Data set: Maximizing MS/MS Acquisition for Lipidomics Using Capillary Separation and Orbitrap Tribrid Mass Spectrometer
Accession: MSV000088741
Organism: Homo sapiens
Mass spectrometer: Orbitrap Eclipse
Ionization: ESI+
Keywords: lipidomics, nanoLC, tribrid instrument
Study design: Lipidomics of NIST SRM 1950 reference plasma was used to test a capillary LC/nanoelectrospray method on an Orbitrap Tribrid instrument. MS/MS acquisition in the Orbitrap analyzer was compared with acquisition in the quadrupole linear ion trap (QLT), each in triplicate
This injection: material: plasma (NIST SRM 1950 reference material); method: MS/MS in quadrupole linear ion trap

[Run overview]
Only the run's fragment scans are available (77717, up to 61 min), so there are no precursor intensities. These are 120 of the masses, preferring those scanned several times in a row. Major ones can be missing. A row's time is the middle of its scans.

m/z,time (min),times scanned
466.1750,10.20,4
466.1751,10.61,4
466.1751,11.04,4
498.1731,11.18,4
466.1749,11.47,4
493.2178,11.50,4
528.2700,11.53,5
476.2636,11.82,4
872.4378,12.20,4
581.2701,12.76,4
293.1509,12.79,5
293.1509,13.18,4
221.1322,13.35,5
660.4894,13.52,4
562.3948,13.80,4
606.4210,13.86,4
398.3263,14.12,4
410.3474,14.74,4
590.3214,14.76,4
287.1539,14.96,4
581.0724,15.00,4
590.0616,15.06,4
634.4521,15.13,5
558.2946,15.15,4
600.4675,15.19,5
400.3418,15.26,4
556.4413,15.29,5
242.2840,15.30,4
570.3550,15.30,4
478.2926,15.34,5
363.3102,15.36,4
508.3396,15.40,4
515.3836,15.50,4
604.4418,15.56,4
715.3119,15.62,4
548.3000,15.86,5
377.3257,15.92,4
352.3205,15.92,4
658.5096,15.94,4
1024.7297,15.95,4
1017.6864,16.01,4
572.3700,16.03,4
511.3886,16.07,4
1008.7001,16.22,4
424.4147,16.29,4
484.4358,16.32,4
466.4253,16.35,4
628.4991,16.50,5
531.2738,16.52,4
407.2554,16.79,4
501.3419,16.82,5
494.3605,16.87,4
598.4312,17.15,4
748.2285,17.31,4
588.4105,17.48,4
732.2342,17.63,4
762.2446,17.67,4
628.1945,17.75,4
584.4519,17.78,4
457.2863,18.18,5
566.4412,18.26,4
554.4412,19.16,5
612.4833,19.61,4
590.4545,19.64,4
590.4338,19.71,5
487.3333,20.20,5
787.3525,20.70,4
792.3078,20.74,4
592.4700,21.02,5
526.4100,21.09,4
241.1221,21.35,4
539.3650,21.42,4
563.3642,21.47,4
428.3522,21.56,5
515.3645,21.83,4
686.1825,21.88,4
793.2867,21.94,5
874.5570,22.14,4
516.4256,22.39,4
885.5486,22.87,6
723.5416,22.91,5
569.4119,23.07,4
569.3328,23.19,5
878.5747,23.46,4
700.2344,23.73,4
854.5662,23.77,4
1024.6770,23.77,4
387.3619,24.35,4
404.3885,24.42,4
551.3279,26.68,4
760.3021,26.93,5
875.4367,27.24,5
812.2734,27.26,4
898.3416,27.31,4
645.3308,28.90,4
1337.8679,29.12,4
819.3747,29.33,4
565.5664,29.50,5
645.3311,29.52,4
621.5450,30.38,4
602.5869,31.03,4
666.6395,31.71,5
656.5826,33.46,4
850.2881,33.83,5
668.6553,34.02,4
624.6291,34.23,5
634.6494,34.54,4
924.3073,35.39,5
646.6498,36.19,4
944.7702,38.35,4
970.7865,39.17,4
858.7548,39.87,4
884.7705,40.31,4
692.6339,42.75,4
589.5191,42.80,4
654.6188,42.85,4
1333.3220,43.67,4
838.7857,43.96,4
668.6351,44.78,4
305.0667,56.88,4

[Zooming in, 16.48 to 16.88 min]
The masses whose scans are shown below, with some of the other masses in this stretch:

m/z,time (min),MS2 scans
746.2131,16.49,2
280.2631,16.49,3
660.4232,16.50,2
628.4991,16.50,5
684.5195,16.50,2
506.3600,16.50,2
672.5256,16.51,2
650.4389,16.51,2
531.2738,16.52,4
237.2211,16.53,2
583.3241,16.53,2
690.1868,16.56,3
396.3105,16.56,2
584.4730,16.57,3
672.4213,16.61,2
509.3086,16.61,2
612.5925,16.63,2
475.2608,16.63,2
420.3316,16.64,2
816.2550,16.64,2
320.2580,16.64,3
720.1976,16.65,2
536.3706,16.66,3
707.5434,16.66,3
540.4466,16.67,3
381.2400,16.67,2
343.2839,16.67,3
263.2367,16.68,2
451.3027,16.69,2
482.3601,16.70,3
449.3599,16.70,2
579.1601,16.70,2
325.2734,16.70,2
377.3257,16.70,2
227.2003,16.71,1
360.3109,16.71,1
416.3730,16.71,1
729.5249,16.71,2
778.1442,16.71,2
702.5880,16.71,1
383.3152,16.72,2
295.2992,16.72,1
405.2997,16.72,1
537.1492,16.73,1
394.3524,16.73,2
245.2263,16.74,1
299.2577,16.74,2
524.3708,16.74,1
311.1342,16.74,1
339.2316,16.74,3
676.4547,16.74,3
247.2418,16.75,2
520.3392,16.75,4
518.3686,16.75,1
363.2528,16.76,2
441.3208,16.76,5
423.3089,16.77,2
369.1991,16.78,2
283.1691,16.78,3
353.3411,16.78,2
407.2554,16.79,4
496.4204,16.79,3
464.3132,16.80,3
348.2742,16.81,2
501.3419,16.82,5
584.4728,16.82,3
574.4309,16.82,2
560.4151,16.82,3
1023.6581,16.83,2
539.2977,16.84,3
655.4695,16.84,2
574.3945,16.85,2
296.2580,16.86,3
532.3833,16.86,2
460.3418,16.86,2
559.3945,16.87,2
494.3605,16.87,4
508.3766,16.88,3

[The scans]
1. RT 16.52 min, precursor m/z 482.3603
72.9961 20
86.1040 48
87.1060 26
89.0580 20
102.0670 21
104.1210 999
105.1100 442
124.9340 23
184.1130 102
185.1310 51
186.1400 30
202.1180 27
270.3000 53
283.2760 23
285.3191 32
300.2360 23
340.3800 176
The ion is C24H53NO6P+. This scan alone may not settle the call. Much of the strong signal is not assigned to this ion.

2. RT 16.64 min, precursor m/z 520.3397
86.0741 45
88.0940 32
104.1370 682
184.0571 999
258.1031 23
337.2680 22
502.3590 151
The ion is C26H51NO7P+. This scan alone may not settle the call.

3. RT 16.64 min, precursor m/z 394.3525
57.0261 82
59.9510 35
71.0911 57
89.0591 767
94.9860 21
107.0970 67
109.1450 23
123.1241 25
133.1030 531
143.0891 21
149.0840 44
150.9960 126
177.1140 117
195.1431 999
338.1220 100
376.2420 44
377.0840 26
The ion is C21H48NO5+. This scan alone may not settle the call. Much of the strong signal is not assigned to this ion.

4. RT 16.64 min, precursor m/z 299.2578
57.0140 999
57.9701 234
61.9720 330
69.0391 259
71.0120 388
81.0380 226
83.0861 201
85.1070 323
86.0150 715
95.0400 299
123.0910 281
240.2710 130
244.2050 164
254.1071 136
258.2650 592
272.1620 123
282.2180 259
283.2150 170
Tentative composition C18H35O3+. Much of the strong signal is not assigned to this ion.

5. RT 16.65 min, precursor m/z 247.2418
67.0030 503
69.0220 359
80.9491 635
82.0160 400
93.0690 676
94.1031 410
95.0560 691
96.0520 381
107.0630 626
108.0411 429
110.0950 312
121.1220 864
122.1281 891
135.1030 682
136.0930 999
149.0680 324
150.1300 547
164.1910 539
Formula: undetermined. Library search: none.

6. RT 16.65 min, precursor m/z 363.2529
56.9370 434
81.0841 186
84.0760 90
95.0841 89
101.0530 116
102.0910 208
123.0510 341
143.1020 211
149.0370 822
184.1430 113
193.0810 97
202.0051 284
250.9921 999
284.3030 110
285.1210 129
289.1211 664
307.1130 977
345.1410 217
Tentative composition C22H35O4+. Much of the strong signal is not assigned to this ion.

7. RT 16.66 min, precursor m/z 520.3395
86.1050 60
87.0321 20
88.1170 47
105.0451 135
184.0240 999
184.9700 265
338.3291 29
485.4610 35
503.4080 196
The ion is C26H51NO7P+. This scan alone may not settle the call.

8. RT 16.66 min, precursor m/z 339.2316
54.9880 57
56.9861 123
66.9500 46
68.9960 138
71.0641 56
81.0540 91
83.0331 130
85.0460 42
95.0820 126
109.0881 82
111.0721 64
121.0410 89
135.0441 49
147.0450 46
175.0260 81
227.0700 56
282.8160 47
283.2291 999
Tentative composition C23H31O2+. This scan alone may not settle the call. Much of the strong signal is not assigned to this ion.

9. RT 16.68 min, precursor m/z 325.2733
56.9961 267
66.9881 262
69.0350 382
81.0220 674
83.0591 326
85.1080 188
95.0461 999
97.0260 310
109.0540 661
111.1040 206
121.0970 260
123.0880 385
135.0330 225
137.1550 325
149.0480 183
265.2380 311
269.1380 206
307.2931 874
The ion is C20H37O3+. This scan alone may not settle the call. Much of the strong signal is not assigned to this ion.

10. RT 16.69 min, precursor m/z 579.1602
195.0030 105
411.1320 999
Candidate ion formulas, none certain: C26H33ClNaO11+ 0.23. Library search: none.

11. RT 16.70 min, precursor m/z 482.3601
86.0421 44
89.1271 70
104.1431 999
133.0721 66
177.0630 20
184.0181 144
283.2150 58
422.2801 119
The ion is C24H53NO6P+. This scan alone may not settle the call. Much of the strong signal is not assigned to this ion.

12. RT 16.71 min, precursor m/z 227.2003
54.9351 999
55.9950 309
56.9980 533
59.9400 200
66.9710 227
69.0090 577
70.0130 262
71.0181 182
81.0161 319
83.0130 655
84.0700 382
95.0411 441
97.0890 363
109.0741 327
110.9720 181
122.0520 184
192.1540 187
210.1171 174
Formula: undetermined. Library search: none.

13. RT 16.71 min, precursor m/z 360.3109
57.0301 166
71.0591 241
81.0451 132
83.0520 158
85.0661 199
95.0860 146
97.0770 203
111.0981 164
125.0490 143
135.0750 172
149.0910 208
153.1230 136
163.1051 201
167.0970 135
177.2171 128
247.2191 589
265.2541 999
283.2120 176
Tentative composition C20H42NO4+. Much of the strong signal is not assigned to this ion.

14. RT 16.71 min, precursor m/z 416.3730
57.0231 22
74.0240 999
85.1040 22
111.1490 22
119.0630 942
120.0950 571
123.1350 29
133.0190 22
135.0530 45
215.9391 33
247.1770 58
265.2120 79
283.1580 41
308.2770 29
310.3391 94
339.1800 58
Tentative composition C24H50NO4+. Much of the strong signal is not assigned to this ion.

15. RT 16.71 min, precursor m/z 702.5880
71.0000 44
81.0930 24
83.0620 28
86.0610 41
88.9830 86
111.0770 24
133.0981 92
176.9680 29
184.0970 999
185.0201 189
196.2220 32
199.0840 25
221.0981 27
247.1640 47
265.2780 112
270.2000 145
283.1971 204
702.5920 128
C40H80NO8+; most likely C20H38O4 as [2M+NH4]+. No structure assigned. Another ion of the same compound would help confirm this. (p = 0.73).
Peaks: 702.5920 = C40H80NO8+ (precursor); 184.0970 = C9H14NO3+

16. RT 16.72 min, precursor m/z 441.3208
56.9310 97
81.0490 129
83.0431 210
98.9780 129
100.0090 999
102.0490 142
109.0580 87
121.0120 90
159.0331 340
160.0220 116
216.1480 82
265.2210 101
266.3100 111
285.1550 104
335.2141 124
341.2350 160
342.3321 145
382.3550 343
The ion is C25H45O6+. This scan alone may not settle the call. Much of the strong signal is not assigned to this ion.

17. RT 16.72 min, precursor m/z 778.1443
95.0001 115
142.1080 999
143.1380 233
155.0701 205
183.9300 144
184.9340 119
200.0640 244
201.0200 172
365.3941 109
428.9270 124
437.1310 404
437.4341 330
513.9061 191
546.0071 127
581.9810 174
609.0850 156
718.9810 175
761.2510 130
Formula: undetermined. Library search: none.

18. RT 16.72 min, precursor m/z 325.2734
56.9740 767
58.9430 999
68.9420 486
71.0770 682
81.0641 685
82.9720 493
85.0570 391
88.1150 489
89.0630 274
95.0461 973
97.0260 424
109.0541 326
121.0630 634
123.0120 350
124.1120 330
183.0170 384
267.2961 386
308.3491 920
The ion is C20H37O3+. This scan alone may not settle the call. Much of the strong signal is not assigned to this ion.

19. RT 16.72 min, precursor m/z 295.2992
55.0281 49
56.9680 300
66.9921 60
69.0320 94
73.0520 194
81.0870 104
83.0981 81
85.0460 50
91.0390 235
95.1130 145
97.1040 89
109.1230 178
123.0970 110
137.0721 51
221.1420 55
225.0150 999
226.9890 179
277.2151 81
Tentative composition C20H39O+. This scan alone may not settle the call. Much of the strong signal is not assigned to this ion.

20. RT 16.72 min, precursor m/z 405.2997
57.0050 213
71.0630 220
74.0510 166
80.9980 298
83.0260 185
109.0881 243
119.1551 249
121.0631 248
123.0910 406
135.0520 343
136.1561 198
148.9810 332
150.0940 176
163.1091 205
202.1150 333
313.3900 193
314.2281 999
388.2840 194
Formula: undetermined. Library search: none.

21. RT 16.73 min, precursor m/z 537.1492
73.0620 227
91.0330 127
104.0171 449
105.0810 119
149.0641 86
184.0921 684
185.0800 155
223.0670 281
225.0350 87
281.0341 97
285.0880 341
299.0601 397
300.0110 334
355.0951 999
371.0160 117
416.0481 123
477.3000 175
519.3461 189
Likely siloxane background ion. This scan alone may not settle the call. (p = 0.93)

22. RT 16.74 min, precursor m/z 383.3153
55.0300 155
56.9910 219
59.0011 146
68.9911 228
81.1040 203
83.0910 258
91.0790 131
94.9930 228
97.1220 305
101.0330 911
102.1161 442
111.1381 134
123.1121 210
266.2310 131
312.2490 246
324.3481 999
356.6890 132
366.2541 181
The ion is C23H43O4+. This scan alone may not settle the call. Much of the strong signal is not assigned to this ion.

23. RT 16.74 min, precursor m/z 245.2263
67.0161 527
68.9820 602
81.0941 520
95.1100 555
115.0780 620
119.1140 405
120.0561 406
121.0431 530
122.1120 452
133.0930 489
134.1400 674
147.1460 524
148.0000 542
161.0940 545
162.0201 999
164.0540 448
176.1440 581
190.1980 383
Tentative composition C18H29+. Another ion of the same compound would help confirm this. Much of the strong signal is not assigned to this ion.

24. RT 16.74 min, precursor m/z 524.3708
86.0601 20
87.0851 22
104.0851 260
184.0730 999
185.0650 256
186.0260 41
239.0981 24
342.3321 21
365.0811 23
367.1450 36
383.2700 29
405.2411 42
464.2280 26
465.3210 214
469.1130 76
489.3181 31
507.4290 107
The ion is C26H55NO7P+. (p = 0.99). Class: Glycerophospholipids.
Peaks: 184.0730 = C5H15NO4P+

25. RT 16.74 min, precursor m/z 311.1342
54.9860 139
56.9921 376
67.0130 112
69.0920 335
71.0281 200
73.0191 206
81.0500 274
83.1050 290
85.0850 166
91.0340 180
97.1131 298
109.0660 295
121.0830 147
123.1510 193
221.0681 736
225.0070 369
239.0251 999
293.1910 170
Likely siloxane background ion. This scan alone may not settle the call. (p = 0.93)

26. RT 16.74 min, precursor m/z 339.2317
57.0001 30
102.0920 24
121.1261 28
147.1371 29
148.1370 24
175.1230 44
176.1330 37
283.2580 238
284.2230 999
Tentative composition C23H31O2+. This scan alone may not settle the call. Much of the strong signal is not assigned to this ion.

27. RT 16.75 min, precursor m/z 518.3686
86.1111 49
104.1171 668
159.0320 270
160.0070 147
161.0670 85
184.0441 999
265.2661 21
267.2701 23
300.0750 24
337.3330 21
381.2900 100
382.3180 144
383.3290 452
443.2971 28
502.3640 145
Tentative composition C27H52NO8+. Another ion of the same compound would help confirm this.

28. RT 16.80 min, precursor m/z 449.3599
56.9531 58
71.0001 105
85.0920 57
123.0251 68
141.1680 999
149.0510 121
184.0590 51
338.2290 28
Tentative composition C26H50NaO4+. Another ion of the same compound would help confirm this. Much of the strong signal is not assigned to this ion.

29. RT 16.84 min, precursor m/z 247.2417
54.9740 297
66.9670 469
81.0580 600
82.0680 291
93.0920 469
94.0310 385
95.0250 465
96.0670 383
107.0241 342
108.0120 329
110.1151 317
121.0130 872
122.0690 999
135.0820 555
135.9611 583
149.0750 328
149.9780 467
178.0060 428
Tentative composition C18H31+. This scan alone may not settle the call. Much of the strong signal is not assigned to this ion.

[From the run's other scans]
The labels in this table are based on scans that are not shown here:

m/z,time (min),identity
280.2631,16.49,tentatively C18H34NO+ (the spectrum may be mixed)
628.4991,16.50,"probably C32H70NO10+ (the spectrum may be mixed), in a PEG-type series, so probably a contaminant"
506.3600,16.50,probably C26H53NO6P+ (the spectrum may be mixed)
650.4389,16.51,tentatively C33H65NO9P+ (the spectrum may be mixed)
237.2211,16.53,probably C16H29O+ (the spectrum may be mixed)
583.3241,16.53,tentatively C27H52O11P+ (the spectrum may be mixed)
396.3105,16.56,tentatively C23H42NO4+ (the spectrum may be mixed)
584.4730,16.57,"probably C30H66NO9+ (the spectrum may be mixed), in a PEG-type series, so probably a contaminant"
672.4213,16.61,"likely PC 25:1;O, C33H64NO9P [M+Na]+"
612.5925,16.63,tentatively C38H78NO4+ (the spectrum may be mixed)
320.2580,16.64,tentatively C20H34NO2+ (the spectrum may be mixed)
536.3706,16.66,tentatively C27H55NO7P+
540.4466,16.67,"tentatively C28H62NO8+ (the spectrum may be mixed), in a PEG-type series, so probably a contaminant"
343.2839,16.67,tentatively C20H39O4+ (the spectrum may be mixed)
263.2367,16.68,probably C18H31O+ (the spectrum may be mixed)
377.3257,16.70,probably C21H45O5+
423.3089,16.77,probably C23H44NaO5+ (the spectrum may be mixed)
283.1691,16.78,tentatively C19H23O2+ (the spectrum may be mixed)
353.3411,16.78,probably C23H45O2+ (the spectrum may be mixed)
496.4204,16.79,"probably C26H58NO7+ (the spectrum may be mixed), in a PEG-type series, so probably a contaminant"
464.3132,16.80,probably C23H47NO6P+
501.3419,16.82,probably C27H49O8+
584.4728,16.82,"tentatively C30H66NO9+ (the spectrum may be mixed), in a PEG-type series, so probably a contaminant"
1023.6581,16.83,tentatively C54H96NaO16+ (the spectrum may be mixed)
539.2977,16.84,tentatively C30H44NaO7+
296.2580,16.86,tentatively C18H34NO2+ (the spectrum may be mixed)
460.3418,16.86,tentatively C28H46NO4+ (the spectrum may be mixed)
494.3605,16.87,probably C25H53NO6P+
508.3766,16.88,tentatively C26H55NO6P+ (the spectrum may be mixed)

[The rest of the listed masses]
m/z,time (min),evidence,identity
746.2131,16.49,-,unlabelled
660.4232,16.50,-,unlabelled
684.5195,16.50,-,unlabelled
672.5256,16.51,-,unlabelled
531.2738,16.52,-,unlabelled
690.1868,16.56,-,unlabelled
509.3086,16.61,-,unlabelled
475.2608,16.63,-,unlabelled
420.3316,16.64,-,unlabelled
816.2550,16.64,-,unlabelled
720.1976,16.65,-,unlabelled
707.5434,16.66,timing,probably [2M+Na]+ of the molecule that gives 702.5880 (C20H38O4)
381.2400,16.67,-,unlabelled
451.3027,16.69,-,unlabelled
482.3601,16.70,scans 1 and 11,probably C24H53NO6P+ (the spectrum may be mixed)
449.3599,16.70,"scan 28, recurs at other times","tentatively C26H50NaO4+ (the spectrum may be mixed) (perhaps background, or a peak's tail)"
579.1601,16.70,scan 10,unlabelled
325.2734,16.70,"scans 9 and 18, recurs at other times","probably C20H37O3+ (the spectrum may be mixed) (perhaps background, or a peak's tail)"
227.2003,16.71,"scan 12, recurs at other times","unlabelled (perhaps background, or a peak's tail)"
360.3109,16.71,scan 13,tentatively C20H42NO4+ (the spectrum may be mixed)
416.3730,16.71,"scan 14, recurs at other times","tentatively C24H50NO4+ (the spectrum may be mixed) (perhaps background, or a peak's tail)"
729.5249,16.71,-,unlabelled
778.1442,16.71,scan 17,unlabelled
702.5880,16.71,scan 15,probably C20H38O4 [2M+NH4]+
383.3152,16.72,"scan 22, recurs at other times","probably C23H43O4+ (the spectrum may be mixed) (perhaps background, or a peak's tail)"
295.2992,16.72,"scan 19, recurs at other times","tentatively C20H39O+ (the spectrum may be mixed) (perhaps background, or a peak's tail)"
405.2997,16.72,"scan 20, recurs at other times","unlabelled (perhaps background, or a peak's tail)"
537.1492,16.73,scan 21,probably a siloxane background ion
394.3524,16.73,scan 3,probably C21H48NO5+ (the spectrum may be mixed)
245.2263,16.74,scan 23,tentatively C18H29+ (the spectrum may be mixed)
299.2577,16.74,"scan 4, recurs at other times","tentatively C18H35O3+ (the spectrum may be mixed) (perhaps background, or a peak's tail)"
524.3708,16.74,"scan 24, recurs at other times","C26H55NO7P+ (perhaps background, or a peak's tail)"
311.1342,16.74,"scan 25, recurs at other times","probably a siloxane background ion (perhaps background, or a peak's tail)"
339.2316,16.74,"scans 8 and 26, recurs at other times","tentatively C23H31O2+ (the spectrum may be mixed) (perhaps background, or a peak's tail)"
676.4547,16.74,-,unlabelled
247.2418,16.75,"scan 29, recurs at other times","tentatively C18H31+ (the spectrum may be mixed) (perhaps background, or a peak's tail)"
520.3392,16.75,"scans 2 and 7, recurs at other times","probably C26H51NO7P+ (perhaps background, or a peak's tail)"
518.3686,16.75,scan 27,tentatively C27H52NO8+
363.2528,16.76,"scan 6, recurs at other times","tentatively C22H35O4+ (the spectrum may be mixed) (perhaps background, or a peak's tail)"
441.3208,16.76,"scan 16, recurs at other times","probably C25H45O6+ (the spectrum may be mixed) (perhaps background, or a peak's tail)"
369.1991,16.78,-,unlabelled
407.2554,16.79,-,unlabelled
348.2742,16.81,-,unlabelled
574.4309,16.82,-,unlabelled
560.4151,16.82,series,"probably a PEG-type polymer or detergent, in a series with steps of C2H4O"
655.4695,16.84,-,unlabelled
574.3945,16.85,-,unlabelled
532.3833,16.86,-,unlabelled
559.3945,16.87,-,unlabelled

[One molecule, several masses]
- At 16.71 min, 2 masses probably come from one molecule, C20H38O4: 702.5880 [2M+NH4]+ and 707.5434 [2M+Na]+.